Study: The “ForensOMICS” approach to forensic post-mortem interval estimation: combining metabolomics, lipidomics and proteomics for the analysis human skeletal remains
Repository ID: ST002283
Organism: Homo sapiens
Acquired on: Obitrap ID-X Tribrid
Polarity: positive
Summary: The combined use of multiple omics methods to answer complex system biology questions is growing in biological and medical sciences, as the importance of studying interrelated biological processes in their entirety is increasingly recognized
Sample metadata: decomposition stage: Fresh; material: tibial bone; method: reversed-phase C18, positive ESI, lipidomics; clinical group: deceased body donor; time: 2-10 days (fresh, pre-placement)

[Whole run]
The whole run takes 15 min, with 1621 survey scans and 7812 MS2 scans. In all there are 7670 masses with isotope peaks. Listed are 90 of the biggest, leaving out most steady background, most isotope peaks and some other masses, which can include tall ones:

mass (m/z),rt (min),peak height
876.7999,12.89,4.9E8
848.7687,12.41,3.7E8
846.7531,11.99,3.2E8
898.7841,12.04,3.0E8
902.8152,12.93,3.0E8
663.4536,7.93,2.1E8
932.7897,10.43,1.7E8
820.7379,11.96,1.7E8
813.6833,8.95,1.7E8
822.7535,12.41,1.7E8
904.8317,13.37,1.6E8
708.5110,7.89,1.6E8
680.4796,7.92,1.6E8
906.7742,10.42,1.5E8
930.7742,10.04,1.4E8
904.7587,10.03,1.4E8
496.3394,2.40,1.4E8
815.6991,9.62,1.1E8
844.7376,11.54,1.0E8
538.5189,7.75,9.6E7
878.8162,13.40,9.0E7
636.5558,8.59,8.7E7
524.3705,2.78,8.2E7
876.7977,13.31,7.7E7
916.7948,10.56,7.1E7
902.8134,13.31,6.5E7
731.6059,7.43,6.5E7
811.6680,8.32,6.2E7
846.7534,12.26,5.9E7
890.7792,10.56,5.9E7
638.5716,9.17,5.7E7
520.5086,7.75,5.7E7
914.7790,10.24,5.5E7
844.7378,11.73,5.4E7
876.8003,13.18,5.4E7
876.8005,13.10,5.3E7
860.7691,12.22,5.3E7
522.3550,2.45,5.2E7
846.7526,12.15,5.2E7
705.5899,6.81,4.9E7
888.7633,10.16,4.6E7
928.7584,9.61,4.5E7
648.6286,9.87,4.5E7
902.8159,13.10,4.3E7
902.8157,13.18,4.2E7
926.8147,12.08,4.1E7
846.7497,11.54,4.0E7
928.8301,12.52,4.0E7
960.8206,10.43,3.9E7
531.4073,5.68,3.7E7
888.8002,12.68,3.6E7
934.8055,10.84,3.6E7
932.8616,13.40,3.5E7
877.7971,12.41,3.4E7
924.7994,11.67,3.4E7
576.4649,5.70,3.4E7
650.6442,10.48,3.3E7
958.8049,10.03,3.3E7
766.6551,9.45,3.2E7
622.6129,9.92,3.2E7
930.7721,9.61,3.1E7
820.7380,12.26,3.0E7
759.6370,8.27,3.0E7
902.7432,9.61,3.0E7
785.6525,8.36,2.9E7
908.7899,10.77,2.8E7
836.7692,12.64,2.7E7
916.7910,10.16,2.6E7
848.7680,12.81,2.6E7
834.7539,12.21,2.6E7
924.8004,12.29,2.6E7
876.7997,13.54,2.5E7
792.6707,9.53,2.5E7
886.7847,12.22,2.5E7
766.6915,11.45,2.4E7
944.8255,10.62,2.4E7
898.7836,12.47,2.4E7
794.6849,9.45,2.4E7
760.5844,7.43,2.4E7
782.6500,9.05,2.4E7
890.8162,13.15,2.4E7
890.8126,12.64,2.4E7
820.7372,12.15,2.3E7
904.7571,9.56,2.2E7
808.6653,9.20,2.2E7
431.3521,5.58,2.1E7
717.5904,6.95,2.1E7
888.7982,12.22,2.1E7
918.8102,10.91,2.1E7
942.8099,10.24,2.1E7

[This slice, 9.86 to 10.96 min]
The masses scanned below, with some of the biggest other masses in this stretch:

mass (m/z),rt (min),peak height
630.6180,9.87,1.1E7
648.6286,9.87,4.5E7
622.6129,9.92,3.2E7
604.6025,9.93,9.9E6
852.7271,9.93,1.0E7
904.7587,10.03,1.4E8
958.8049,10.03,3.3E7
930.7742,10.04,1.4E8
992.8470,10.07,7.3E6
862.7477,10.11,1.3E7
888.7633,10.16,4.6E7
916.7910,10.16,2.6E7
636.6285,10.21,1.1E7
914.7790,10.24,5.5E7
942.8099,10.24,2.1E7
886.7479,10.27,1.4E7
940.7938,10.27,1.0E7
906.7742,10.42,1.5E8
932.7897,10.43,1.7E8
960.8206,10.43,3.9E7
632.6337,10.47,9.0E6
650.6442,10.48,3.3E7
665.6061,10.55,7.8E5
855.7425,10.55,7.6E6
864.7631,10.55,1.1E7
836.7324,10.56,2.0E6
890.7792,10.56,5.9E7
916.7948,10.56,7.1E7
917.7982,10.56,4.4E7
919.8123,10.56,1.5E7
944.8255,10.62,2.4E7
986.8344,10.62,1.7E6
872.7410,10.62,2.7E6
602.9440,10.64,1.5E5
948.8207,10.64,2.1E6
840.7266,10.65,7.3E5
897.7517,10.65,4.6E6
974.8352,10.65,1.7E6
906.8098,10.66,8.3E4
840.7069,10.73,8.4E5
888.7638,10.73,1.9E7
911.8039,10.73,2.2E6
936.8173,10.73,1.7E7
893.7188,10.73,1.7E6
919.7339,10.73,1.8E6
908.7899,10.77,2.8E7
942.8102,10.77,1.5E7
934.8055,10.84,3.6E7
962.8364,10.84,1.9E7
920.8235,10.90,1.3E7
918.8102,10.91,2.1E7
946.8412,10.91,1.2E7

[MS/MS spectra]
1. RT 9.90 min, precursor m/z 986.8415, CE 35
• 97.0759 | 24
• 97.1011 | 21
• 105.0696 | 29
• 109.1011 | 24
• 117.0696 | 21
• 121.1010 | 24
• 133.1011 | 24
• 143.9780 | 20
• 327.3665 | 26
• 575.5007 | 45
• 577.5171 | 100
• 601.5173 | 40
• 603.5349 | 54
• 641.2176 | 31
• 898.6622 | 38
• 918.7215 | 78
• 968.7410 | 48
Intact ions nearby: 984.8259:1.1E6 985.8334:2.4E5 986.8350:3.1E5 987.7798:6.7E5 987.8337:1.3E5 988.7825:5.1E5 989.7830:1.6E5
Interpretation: Small ions: 133.1011 C10H13+, 121.1010 C9H13+, 117.0696 C9H9+, 109.1011 C8H13+, 105.0696 C8H9+, 97.1011 C7H13+, 97.0759 C5H9N2+.

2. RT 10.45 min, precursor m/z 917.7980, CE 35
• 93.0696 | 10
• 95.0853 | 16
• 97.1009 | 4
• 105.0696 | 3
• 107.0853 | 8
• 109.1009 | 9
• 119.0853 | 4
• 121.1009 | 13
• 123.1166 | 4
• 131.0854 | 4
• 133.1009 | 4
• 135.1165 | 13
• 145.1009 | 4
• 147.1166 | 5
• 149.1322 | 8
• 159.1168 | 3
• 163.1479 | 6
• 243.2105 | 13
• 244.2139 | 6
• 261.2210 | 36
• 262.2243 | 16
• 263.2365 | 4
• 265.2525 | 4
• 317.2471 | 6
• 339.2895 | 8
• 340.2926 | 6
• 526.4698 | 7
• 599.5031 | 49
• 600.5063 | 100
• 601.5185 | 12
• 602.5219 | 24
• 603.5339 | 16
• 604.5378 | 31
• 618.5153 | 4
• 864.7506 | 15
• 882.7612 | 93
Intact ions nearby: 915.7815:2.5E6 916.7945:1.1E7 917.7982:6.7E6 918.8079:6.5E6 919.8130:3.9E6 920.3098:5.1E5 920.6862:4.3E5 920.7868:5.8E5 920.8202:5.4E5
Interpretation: Composition C57H106NO7+; not identified further. What was isolated is the M+1 isotope of that ion.

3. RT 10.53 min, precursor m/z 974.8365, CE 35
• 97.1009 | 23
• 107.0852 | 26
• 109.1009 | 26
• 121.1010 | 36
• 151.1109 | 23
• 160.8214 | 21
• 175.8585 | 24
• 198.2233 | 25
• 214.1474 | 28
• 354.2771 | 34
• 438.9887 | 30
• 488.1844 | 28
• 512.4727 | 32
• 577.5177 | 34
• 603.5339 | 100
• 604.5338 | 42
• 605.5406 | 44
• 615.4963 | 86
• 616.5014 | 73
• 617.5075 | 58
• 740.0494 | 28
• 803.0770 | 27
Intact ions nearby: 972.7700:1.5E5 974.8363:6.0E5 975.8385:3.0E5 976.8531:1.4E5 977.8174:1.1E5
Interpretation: Ion formula probably C60H112NO8+.

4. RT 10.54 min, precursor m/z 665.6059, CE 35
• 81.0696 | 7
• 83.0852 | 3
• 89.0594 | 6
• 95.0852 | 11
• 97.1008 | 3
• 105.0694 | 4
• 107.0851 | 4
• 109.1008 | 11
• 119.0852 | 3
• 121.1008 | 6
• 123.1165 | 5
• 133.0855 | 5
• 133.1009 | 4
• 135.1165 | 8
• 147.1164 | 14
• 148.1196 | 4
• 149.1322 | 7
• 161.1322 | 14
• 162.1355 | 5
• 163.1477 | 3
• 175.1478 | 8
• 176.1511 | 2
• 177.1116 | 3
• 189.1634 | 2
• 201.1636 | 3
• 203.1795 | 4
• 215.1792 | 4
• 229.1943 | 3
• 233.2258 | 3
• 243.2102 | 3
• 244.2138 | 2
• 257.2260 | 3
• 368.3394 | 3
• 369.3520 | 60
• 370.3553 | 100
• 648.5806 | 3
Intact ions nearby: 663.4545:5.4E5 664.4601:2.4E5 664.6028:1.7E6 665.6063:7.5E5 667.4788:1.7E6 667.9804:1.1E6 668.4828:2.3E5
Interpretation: Ion formula probably C45H78NO2+. Likely class: Steroids and steroid derivatives. What was isolated is the M+1 isotope of that ion.

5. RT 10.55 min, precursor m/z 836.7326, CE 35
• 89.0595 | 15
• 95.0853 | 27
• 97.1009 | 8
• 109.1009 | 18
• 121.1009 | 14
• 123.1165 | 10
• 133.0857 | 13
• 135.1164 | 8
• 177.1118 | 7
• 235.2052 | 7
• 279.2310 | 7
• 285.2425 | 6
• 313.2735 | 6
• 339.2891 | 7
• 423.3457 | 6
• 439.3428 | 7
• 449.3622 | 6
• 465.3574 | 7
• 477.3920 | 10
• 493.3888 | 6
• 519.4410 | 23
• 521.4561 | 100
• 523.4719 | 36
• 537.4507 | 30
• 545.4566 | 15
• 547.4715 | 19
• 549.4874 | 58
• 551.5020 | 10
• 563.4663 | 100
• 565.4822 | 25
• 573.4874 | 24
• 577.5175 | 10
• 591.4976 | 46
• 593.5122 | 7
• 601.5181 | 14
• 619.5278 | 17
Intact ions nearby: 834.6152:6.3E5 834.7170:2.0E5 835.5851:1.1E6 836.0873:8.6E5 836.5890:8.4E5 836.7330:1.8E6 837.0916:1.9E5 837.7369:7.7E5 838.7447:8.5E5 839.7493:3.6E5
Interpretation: Ion formula probably C51H98NO7+. The spectrum may be mixed.
Peak formulas, by exact mass:
- m/z 619.5278 C39H71O5+
- m/z 593.5122 C37H69O5+
- m/z 591.4976 C37H67O5+
- m/z 577.5175 C37H69O4+
- m/z 565.4822 C35H65O5+
- m/z 563.4663 C35H63O5+
- m/z 551.5020 C35H67O4+
- m/z 549.4874 C35H65O4+
- m/z 547.4715 C35H63O4+
- m/z 537.4507 C33H61O5+
- m/z 523.4719 C33H63O4+
- m/z 521.4561 C33H61O4+
- m/z 519.4410 C33H59O4+
- m/z 493.3888 C30H53O5+
- m/z 477.3920 C30H53O4+
- m/z 465.3574 C28H49O5+
- m/z 449.3622 C28H49O4+
- m/z 423.3457 C26H47O4+
- m/z 339.2891 C21H39O3+
- m/z 313.2735 C19H37O3+
- m/z 285.2425 C17H33O3+
- m/z 279.2310 C18H31O2+
- m/z 235.2052 C16H27O+
- m/z 135.1164 C10H15+
- m/z 123.1165 C9H15+
- m/z 121.1009 C9H13+
- m/z 109.1009 C8H13+
- m/z 97.1009 C7H13+
- m/z 95.0853 C7H11+

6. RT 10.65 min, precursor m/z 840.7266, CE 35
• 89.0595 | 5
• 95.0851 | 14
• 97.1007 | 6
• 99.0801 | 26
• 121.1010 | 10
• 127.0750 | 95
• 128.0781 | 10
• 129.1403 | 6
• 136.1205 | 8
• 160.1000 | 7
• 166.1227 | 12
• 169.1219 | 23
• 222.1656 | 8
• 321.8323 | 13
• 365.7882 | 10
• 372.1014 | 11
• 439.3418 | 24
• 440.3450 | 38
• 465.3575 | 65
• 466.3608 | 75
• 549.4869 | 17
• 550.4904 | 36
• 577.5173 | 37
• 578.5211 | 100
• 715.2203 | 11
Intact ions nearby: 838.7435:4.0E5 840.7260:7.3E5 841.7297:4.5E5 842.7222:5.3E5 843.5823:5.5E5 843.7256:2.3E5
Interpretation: Small ions: 169.1219 C10H17O2+, 166.1227 C10H16NO+, 127.0750 C7H11O2+, 121.1010 C9H13+, 99.0801 C6H11O+, 97.1007 C7H13+, 95.0851 C7H11+, 89.0595 C4H9O2+.

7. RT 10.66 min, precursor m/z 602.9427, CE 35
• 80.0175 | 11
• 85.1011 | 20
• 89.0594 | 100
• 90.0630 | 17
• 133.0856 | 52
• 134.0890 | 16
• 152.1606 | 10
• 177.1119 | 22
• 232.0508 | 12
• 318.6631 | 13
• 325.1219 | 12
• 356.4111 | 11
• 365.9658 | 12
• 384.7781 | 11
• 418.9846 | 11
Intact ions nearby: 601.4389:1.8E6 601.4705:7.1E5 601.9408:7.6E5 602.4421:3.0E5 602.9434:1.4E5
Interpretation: Small ions: 133.0856 C6H13O3+, 89.0594 C4H9O2+, 85.1011 C6H13+. Often a marker: 133.0856 (polyethylene glycol unit), 89.0594 (polyethylene glycol unit); isomers are possible. The spectrum may be mixed.

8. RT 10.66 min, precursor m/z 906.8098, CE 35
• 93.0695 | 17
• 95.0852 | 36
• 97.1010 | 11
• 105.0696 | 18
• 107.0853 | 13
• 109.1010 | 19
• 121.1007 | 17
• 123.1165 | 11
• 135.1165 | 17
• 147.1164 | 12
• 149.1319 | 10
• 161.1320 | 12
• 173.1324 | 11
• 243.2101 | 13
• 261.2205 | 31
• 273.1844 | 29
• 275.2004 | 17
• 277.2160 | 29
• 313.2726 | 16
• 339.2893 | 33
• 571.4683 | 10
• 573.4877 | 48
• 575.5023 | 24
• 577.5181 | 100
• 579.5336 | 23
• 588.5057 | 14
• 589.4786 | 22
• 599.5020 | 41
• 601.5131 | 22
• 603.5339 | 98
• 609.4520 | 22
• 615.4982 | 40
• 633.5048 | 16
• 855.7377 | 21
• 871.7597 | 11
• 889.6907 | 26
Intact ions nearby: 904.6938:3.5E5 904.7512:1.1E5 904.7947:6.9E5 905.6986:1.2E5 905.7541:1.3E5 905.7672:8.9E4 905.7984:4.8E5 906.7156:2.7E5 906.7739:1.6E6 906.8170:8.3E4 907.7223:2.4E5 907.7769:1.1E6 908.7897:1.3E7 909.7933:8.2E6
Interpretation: Small ions: 173.1324 C13H17+, 161.1320 C12H17+, 149.1319 C11H17+, 147.1164 C11H15+, 135.1165 C10H15+, 123.1165 C9H15+, 121.1007 C9H13+, 109.1010 C8H13+, 107.0853 C8H11+, 105.0696 C8H9+, 97.1010 C7H13+, 95.0852 C7H11+, 93.0695 C7H9+. The spectrum may be mixed.

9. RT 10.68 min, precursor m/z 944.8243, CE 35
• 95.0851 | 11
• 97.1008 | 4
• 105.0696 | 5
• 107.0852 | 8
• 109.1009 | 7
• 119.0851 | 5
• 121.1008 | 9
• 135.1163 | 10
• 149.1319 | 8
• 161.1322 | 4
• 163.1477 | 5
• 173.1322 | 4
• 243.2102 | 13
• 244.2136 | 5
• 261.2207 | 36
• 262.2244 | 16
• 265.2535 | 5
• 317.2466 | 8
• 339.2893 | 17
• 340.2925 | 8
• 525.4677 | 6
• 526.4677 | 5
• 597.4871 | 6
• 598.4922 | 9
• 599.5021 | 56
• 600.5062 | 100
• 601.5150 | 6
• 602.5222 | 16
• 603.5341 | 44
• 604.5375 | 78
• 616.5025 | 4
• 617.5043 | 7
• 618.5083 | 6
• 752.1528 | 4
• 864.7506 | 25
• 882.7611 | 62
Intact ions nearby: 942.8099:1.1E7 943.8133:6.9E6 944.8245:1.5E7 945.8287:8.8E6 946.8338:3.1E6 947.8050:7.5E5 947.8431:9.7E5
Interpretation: Ion formula probably C59H110NO7+. A better scan would help confirm this.

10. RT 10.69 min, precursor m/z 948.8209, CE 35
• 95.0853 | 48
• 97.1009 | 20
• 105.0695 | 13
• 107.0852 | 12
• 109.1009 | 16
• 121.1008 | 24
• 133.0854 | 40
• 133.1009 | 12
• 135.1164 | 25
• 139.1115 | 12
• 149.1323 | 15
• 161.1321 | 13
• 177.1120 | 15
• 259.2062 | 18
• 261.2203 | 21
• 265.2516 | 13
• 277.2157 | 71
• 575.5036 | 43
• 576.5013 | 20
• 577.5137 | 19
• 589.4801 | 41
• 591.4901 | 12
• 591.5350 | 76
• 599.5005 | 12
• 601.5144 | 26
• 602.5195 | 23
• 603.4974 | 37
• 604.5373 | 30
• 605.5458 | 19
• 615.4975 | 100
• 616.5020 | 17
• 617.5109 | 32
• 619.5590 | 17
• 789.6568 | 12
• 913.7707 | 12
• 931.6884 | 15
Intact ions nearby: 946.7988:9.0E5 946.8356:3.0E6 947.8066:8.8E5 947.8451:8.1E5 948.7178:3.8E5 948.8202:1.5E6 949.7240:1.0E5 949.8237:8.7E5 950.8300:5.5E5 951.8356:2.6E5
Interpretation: Small ions: 161.1321 C12H17+, 149.1323 C11H17+, 139.1115 C9H15O+, 135.1164 C10H15+, 133.1009 C10H13+, 133.0854 C6H13O3+, 121.1008 C9H13+, 109.1009 C8H13+, 107.0852 C8H11+, 105.0695 C8H9+, 97.1009 C7H13+, 95.0853 C7H11+. Often a marker: 133.0854 (polyethylene glycol unit); isomers are possible.

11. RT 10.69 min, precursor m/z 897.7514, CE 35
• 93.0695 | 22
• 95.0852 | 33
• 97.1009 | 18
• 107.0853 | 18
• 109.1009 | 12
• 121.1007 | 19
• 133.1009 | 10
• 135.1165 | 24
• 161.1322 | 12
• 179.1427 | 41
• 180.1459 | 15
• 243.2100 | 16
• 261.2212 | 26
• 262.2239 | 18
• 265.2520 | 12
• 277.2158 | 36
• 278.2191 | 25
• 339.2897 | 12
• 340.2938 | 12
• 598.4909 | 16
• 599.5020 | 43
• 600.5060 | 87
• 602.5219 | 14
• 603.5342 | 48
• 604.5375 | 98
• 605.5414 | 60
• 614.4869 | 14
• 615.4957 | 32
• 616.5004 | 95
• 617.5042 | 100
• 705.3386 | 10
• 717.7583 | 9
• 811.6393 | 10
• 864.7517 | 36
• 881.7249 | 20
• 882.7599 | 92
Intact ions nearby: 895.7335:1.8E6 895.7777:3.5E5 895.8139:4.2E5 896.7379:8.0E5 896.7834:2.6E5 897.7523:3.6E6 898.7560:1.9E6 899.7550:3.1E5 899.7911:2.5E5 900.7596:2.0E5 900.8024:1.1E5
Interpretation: Ion formula probably C57H101O7+. This ion alone may not settle the call.

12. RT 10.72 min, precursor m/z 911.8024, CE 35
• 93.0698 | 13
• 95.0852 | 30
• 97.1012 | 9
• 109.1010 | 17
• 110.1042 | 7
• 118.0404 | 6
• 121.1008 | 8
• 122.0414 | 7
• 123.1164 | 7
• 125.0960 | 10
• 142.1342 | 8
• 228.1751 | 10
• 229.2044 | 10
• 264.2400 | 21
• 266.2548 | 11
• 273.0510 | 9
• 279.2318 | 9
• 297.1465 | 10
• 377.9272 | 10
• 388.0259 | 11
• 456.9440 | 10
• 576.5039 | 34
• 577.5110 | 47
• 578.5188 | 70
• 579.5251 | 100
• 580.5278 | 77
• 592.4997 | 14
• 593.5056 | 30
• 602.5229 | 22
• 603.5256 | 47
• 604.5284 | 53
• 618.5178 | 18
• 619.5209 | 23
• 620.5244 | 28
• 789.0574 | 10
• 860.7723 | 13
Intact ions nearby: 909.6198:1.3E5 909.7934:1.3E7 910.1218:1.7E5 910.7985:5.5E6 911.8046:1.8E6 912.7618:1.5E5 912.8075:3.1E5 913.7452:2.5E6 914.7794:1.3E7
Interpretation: Small ions: 125.0960 C8H13O+, 123.1164 C9H15+, 121.1008 C9H13+, 109.1010 C8H13+, 97.1012 C7H13+, 95.0852 C7H11+, 93.0698 C7H9+.

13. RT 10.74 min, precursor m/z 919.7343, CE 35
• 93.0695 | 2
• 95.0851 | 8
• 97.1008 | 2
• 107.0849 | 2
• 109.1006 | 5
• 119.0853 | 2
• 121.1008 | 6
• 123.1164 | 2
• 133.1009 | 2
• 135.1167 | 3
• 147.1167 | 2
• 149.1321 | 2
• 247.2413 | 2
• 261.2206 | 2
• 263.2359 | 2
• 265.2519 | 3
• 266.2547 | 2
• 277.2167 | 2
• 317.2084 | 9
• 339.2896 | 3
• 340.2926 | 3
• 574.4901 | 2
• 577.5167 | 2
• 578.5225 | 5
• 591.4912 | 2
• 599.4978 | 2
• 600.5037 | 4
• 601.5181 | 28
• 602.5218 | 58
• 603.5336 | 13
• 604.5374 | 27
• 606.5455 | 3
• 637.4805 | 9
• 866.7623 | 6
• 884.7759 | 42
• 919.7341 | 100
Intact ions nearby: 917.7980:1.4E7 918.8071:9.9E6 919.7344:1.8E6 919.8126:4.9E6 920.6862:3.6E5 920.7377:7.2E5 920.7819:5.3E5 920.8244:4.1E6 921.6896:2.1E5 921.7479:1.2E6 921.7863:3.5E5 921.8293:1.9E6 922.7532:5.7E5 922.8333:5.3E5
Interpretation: Ion formula probably C57H100NaO7+. The spectrum may be mixed.
Peak formulas, by exact mass:
- m/z 919.7341 C57H100NaO7+ precursor
- m/z 603.5336 C39H71O4+
- m/z 601.5181 C39H69O4+
- m/z 339.2896 C21H39O3+
- m/z 317.2084 C18H30NaO3+
- m/z 265.2519 C18H33O+
- m/z 261.2206 C18H29O+
- m/z 135.1167 C10H15+
- m/z 121.1008 C9H13+
- m/z 109.1006 C8H13+
- m/z 95.0851 C7H11+

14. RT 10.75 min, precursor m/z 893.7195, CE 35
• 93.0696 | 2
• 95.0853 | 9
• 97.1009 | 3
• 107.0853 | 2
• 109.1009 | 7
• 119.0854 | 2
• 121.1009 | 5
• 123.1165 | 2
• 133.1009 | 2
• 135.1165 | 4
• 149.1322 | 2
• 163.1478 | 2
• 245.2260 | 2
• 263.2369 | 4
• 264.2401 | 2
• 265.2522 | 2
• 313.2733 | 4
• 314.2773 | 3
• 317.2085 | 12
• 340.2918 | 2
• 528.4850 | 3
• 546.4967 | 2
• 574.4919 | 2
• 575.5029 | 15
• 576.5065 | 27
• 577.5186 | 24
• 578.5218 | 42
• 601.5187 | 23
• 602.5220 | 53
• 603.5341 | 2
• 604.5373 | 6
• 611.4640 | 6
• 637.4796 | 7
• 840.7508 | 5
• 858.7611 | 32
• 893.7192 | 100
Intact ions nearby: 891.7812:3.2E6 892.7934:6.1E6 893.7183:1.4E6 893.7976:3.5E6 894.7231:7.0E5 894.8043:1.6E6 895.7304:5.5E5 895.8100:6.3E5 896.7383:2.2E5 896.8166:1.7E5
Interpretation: Ion formula probably C55H98NaO7+. The spectrum may be mixed.
Peak formulas, by exact mass:
- m/z 893.7192 C55H98NaO7+ precursor
- m/z 637.4796 C39H66NaO5+
- m/z 601.5187 C39H69O4+
- m/z 577.5186 C37H69O4+
- m/z 575.5029 C37H67O4+
- m/z 317.2085 C18H30NaO3+
- m/z 313.2733 C19H37O3+
- m/z 263.2369 C18H31O+
- m/z 245.2260 C18H29+
- m/z 135.1165 C10H15+
- m/z 123.1165 C9H15+
- m/z 121.1009 C9H13+
- m/z 109.1009 C8H13+
- m/z 97.1009 C7H13+
- m/z 95.0853 C7H11+
- m/z 93.0696 C7H9+

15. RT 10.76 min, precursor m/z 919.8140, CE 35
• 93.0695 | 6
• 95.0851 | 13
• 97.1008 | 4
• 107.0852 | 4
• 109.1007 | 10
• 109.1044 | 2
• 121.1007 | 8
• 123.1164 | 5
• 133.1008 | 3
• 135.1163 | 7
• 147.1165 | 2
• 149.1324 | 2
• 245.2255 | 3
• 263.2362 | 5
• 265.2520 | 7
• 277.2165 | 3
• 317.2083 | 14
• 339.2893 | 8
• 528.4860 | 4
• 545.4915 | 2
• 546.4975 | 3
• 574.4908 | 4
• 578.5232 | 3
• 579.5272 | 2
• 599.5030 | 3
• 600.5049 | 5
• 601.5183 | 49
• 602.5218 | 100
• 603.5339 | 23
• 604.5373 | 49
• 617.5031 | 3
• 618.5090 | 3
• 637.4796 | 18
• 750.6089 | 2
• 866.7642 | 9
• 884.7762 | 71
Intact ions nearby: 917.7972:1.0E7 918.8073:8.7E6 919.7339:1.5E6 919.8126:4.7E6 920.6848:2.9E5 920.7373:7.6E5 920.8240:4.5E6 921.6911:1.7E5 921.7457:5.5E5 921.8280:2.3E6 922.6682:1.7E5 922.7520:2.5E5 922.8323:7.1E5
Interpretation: Composition C57H108NO7+; not identified further. What was isolated is the M+1 isotope of that ion.

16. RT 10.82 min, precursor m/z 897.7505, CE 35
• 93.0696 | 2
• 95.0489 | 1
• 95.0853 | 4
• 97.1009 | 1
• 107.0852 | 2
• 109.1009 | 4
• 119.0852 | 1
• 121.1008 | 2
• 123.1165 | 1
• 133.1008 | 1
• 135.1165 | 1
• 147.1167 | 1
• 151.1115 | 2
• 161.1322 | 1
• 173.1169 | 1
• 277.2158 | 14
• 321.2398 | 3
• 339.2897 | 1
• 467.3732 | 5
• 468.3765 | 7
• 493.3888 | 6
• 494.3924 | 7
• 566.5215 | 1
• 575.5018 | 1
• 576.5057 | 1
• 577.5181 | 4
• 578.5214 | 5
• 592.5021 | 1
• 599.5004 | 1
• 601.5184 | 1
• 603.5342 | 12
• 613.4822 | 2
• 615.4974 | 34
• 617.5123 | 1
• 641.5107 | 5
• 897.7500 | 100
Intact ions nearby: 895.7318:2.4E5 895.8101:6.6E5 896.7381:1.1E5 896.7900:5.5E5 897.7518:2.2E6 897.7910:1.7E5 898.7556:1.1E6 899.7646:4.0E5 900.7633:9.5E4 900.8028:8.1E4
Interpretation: Ion formula probably C55H102NaO7+.
Peak formulas, by exact mass:
- m/z 897.7500 C55H102NaO7+ precursor
- m/z 641.5107 C39H70NaO5+
- m/z 615.4974 C39H67O5+
- m/z 603.5342 C39H71O4+
- m/z 577.5181 C37H69O4+
- m/z 493.3888 C30H53O5+
- m/z 467.3732 C28H51O5+
- m/z 339.2897 C21H39O3+
- m/z 321.2398 C18H34NaO3+
- m/z 277.2158 C18H29O2+
- m/z 151.1115 C10H15O+
- m/z 135.1165 C10H15+
- m/z 121.1008 C9H13+
- m/z 109.1009 C8H13+
- m/z 107.0852 C8H11+
- m/z 95.0853 C7H11+
- m/z 93.0696 C7H9+

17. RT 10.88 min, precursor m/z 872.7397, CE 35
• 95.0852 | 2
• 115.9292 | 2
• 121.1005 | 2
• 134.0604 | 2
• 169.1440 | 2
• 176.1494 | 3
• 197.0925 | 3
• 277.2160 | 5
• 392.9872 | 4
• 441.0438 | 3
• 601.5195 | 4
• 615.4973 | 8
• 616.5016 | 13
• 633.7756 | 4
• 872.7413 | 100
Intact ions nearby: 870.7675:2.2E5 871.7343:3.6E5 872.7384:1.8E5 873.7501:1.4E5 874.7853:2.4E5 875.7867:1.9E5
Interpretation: Ion formula probably C55H99O7+. What was isolated is the M+1 isotope of that ion.

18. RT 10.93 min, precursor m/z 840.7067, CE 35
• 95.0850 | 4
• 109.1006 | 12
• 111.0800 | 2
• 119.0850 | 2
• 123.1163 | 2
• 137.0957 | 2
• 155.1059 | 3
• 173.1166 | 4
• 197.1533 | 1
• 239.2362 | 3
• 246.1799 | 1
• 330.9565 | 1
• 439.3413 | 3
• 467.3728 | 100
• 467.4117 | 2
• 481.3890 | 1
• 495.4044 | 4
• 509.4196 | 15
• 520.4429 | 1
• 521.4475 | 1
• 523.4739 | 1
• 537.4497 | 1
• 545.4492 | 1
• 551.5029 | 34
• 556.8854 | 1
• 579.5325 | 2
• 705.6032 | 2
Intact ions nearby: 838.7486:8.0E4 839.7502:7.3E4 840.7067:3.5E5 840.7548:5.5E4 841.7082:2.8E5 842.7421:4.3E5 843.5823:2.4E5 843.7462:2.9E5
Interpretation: Ion formula probably C53H94NO6+.
Peak formulas, by exact mass:
- m/z 551.5029 C35H67O4+
- m/z 509.4196 C31H57O5+
- m/z 467.3728 C28H51O5+
- m/z 109.1006 C8H13+
- m/z 95.0850 C7H11+

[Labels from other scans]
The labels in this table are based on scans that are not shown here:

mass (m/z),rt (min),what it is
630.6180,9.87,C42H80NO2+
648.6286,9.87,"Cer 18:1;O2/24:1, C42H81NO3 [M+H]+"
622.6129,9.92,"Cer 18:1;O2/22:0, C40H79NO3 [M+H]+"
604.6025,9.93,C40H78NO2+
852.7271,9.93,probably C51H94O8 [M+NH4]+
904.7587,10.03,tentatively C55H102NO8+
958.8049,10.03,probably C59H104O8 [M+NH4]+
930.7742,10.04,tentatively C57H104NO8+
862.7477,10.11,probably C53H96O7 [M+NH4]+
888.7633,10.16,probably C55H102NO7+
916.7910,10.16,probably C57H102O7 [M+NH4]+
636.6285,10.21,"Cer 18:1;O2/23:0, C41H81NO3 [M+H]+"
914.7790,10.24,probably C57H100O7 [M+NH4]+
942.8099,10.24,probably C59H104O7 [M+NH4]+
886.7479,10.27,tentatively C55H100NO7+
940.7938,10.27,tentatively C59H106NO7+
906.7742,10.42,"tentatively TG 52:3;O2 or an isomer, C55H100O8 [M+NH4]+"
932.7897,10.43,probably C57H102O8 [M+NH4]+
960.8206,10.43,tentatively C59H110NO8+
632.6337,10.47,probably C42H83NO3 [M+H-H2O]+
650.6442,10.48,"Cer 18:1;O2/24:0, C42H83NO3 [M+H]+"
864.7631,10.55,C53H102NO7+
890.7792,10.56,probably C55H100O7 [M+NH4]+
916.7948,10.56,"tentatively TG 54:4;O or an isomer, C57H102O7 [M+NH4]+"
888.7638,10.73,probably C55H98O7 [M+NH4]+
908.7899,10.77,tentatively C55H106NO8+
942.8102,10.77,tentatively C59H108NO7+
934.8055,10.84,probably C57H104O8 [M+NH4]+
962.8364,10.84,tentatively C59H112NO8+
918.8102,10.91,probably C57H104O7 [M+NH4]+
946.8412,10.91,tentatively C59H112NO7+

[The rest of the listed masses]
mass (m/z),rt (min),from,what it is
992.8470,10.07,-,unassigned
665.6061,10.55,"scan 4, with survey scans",probably an isotope peak of 664.6027
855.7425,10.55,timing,probably [M+H-H2O]+ of the molecule that gives 890.7792 (C55H100O7)
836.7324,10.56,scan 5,tentatively C51H98NO7+ (the spectrum may be mixed)
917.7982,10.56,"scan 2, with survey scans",probably an isotope peak of 916.7948
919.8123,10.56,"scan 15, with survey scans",probably an isotope peak of 918.8067
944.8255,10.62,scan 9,tentatively C59H110NO7+
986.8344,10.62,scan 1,unassigned
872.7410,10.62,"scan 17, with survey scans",probably an isotope peak of 871.7372
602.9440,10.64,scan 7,unassigned
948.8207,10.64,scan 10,unassigned
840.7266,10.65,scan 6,unassigned
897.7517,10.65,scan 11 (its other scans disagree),tentatively C57H101O7+
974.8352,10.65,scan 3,tentatively C60H112NO8+
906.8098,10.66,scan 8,unassigned
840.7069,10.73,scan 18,tentatively C53H94NO6+
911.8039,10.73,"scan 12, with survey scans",probably an isotope peak of 908.7899
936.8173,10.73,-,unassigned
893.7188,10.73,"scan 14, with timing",probably [M+Na]+ of the molecule that gives 888.7638 (C55H98O7)
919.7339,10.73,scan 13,tentatively C57H100NaO7+ (the spectrum may be mixed)
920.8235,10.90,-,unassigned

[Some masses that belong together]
- At 10.56 min, 2 masses probably come from one molecule, C55H100O7: 890.7792 [M+NH4]+ and 855.7425 [M+H-H2O]+.
- At 10.73 min, 2 masses probably come from one molecule, C55H98O7: 888.7638 [M+NH4]+ and 893.7188 [M+Na]+.